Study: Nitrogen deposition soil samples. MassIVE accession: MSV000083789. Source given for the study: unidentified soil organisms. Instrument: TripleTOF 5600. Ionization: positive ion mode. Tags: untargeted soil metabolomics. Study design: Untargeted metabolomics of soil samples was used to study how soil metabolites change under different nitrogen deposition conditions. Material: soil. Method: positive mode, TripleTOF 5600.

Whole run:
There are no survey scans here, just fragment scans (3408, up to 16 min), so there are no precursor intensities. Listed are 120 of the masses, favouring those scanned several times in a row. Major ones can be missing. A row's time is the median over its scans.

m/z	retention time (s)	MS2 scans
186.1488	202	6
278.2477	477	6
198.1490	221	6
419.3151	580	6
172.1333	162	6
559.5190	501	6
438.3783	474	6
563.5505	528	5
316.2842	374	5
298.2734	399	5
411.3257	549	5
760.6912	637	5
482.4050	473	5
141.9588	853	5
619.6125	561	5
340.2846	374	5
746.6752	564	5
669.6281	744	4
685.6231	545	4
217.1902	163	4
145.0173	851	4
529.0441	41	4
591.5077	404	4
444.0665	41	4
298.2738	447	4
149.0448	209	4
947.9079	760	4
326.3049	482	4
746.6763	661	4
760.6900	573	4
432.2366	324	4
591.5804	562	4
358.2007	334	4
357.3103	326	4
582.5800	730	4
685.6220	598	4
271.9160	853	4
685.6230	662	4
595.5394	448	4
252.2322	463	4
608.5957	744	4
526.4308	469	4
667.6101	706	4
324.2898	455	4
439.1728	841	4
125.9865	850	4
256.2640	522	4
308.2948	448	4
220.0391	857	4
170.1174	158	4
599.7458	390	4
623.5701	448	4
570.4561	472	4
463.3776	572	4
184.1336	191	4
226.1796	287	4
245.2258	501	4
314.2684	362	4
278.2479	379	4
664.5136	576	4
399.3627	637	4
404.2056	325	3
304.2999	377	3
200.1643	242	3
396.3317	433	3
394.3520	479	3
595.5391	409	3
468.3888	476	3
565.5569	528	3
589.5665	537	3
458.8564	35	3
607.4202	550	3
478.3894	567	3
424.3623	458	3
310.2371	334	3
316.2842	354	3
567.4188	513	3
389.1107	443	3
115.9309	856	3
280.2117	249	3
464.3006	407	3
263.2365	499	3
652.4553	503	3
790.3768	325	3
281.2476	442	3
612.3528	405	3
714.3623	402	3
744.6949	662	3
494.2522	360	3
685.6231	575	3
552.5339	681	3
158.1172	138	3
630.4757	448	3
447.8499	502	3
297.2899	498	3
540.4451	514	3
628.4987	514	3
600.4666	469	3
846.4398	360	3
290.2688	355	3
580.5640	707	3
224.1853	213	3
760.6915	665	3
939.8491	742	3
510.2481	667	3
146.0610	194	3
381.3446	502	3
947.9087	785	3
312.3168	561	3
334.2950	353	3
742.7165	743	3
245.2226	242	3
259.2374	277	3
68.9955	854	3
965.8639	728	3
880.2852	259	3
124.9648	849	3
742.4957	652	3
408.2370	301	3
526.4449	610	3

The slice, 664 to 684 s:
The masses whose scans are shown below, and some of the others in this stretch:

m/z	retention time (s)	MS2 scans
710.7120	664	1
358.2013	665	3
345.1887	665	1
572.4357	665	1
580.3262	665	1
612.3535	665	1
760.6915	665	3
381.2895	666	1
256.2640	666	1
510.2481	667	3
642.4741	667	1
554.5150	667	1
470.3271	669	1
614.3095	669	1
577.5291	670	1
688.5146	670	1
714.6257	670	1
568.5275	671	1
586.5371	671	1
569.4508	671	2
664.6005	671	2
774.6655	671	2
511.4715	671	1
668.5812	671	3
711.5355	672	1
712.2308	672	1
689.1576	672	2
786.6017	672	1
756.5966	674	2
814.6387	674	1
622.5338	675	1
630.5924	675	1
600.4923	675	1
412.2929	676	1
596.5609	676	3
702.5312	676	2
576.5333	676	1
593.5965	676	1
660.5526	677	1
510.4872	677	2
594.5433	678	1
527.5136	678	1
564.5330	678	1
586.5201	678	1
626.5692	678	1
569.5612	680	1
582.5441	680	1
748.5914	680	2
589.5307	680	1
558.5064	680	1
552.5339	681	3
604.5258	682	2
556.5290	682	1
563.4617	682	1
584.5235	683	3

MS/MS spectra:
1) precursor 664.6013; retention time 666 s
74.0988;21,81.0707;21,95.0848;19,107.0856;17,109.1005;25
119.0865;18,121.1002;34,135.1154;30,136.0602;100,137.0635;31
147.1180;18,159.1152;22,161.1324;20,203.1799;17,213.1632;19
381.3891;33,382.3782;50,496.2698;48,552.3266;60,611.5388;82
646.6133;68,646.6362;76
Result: Fragments with one fitting formula: 161.1324 C12H17+, 147.1180 C11H15+, 119.0865 C9H11+, 107.0856 C8H11+, 81.0707 C6H9+.

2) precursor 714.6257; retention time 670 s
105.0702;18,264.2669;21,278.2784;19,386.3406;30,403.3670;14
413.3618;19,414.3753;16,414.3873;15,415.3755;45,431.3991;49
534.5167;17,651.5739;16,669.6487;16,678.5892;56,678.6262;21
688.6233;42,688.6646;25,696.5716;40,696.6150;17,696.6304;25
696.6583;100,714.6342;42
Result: Mass differences fit H2O to 696.6150. Fragments with one fitting formula: 105.0702 C8H9+.

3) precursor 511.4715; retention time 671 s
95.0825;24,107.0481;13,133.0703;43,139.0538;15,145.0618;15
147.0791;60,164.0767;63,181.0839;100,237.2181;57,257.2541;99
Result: Ion formula probably C32H63O4+.

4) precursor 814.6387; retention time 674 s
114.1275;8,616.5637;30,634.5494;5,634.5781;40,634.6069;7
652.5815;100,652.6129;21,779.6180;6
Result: Likely the lipid HexCer 40:2;O4 (C46H87NO10, [M+H]+). Confidence 0.83.
Assigned peaks: m/z 652.6129 C45H80O2+• | m/z 652.5815 C44H76O3+• | m/z 634.5781 C40H76NO4+ | m/z 114.1275 C7H16N+

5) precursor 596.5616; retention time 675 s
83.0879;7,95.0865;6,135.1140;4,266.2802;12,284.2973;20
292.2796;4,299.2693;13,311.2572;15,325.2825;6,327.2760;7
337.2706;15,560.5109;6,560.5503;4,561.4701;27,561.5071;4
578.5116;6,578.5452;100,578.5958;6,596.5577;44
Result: Ion formula C37H74NO4+; adduct and structure open. This scan alone may not settle the call.

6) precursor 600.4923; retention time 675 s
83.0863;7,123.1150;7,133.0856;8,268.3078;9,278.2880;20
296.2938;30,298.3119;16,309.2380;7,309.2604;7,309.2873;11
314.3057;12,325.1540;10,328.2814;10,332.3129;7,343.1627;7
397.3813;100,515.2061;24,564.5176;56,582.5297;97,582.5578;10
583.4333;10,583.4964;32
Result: Mass differences fit HCl to 564.5176. Fragments with one fitting formula: 83.0863 C6H11+.

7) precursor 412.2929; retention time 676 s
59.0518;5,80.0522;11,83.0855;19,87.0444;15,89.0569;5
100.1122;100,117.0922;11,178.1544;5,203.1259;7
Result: Fragments with one fitting formula: 117.0922 C6H13O2+, 100.1122 C6H14N+, 87.0444 C4H7O2+, 83.0855 C6H11+.

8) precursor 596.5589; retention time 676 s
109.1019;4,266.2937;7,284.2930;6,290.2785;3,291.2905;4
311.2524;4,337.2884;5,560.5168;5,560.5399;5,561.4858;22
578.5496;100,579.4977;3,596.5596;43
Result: Likely formula C37H73NO4 ([M+H]+, ion C37H74NO4+). This scan alone may not settle the call. Confidence 0.88.
Assigned peaks: m/z 596.5596 C37H74NO4+ precursor | m/z 578.5496 C37H72NO3+ (H2O lost) | m/z 560.5399 C37H70NO2+ (2 H2O lost)

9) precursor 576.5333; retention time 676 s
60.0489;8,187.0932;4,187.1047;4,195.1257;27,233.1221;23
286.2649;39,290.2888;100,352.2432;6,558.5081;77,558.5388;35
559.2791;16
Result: Ion formula probably C37H70NO3+. This scan alone may not settle the call.

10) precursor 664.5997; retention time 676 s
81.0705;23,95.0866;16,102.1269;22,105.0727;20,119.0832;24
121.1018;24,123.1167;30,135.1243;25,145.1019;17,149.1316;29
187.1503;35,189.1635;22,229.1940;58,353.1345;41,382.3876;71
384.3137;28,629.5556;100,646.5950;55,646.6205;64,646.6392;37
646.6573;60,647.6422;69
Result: Fragments with one fitting formula: 145.1019 C11H13+, 123.1167 C9H15+, 121.1018 C9H13+, 102.1269 C6H16N+, 95.0866 C7H11+, 81.0705 C6H9+.

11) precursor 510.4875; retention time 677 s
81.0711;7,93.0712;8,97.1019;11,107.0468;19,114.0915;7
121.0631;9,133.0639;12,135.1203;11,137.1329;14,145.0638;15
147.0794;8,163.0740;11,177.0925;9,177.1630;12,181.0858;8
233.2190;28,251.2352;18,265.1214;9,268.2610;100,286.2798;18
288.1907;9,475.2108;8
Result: Ion formula probably C32H64NO3+. Another ion of the same compound would help confirm this.

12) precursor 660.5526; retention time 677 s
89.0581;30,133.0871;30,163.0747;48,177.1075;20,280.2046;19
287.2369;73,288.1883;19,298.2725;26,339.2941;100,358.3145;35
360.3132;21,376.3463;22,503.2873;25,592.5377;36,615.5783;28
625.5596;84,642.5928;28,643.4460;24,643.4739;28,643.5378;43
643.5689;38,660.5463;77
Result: Ion formula probably C41H74NO5+.

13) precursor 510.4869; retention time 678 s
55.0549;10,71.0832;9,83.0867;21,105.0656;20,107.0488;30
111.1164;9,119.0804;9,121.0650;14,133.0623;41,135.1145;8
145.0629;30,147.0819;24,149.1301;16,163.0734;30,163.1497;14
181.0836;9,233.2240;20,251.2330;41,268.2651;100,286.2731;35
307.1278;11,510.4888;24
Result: Ion formula probably C32H64NO3+. Another ion of the same compound would help confirm this.

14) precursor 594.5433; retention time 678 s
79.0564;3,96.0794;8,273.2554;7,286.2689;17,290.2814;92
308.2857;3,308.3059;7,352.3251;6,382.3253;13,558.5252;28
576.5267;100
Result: Ion formula probably C37H72NO4+. Another ion of the same compound would help confirm this.

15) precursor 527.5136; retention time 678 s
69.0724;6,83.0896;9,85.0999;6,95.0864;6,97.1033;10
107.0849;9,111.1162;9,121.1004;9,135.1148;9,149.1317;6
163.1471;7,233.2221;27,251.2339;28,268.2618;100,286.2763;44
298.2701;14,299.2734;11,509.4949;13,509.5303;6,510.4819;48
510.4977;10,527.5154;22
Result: Ion formula probably C32H67N2O3+. This scan alone may not settle the call.

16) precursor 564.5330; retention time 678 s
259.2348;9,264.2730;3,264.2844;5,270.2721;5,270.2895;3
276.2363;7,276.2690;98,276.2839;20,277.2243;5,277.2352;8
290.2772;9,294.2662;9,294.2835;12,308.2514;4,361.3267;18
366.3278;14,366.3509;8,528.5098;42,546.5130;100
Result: Ion formula C36H70NO3+; adduct and structure open.

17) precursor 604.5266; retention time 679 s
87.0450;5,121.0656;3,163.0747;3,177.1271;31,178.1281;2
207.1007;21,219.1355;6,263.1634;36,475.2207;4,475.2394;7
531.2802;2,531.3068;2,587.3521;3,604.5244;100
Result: Formula candidates: C38H70NO4+ 0.31. Fragments with one fitting formula: 121.0656 C8H9O+, 87.0450 C4H7O2+.

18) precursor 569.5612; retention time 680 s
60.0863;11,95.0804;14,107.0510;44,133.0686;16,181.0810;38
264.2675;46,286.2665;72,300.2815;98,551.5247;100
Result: Tentatively the lipid Cer 35:1;O2 (C35H69NO3, [M+NH4]+). Another ion of the same compound would help confirm this. Confidence 0.50.
Assigned peaks: m/z 300.2815 C22H36+• | m/z 286.2665 C21H34+• | m/z 264.2675 C18H34N+

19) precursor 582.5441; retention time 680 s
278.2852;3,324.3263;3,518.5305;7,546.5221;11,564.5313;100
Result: Ion formula probably C36H72NO4+. Another ion of the same compound would help confirm this.

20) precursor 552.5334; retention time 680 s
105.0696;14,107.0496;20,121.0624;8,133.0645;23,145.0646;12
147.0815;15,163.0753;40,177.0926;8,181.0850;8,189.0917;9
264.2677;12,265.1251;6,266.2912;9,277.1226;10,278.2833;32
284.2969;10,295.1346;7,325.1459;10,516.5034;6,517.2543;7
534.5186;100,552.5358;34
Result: Ion formula C35H70NO3+; adduct and structure open.

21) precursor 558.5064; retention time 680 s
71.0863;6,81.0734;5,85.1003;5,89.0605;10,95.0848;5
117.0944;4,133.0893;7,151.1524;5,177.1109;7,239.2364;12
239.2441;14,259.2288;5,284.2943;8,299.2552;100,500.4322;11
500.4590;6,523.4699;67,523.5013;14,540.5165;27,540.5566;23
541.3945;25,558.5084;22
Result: Mass differences fit H2O + NH3 to 523.4699. Fragments with one fitting formula: 89.0605 C4H9O2+, 85.1003 C6H13+, 71.0863 C5H11+.

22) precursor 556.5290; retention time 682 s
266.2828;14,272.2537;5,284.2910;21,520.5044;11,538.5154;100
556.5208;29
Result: Ion formula probably C34H70NO4+. Another ion of the same compound would help confirm this.

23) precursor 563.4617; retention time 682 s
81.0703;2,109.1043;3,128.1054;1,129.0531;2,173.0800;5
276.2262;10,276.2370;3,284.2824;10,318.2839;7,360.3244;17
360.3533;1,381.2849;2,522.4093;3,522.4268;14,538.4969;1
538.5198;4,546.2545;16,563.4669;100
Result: Ion formula probably C33H64NaO5+. Another ion of the same compound would help confirm this.

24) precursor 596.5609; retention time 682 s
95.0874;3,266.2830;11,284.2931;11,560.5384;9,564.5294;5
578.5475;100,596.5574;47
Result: Ion formula C37H74NO4+; adduct and structure open. This scan alone may not settle the call.

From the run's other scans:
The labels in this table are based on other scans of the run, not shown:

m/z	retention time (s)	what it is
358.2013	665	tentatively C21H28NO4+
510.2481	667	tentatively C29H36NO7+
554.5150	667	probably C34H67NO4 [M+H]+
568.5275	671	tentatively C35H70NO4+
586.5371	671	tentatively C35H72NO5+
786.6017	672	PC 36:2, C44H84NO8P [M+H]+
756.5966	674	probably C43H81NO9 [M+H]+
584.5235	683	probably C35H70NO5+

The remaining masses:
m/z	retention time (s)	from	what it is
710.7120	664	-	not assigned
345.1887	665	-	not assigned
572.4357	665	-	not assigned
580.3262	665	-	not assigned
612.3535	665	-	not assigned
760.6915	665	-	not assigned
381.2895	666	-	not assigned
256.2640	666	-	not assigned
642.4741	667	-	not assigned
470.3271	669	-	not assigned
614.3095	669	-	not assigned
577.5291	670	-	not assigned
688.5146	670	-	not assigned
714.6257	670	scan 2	not assigned
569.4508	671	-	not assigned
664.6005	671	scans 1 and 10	not assigned
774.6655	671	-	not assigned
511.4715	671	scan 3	tentatively C32H63O4+
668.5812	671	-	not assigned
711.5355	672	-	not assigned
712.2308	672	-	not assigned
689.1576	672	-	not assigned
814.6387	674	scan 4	likely HexCer 40:2;O4, C46H87NO10 [M+H]+
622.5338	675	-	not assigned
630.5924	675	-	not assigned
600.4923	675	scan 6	not assigned
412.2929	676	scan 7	not assigned
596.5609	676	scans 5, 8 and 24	probably C37H73NO4 [M+H]+
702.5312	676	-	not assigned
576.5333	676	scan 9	tentatively C37H70NO3+
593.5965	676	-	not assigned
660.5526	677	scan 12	tentatively C41H74NO5+
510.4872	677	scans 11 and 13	tentatively C32H64NO3+
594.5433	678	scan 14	tentatively C37H72NO4+
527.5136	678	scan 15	tentatively C32H67N2O3+
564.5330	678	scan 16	probably C36H70NO3+
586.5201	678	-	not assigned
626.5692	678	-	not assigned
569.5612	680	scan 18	tentatively Cer 35:1;O2, C35H69NO3 [M+NH4]+
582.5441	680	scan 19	tentatively C36H72NO4+
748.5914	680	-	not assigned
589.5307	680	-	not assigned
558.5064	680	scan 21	not assigned
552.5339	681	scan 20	probably C35H70NO3+
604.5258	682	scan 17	not assigned
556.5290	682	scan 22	tentatively C34H70NO4+
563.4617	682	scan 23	tentatively C33H64NaO5+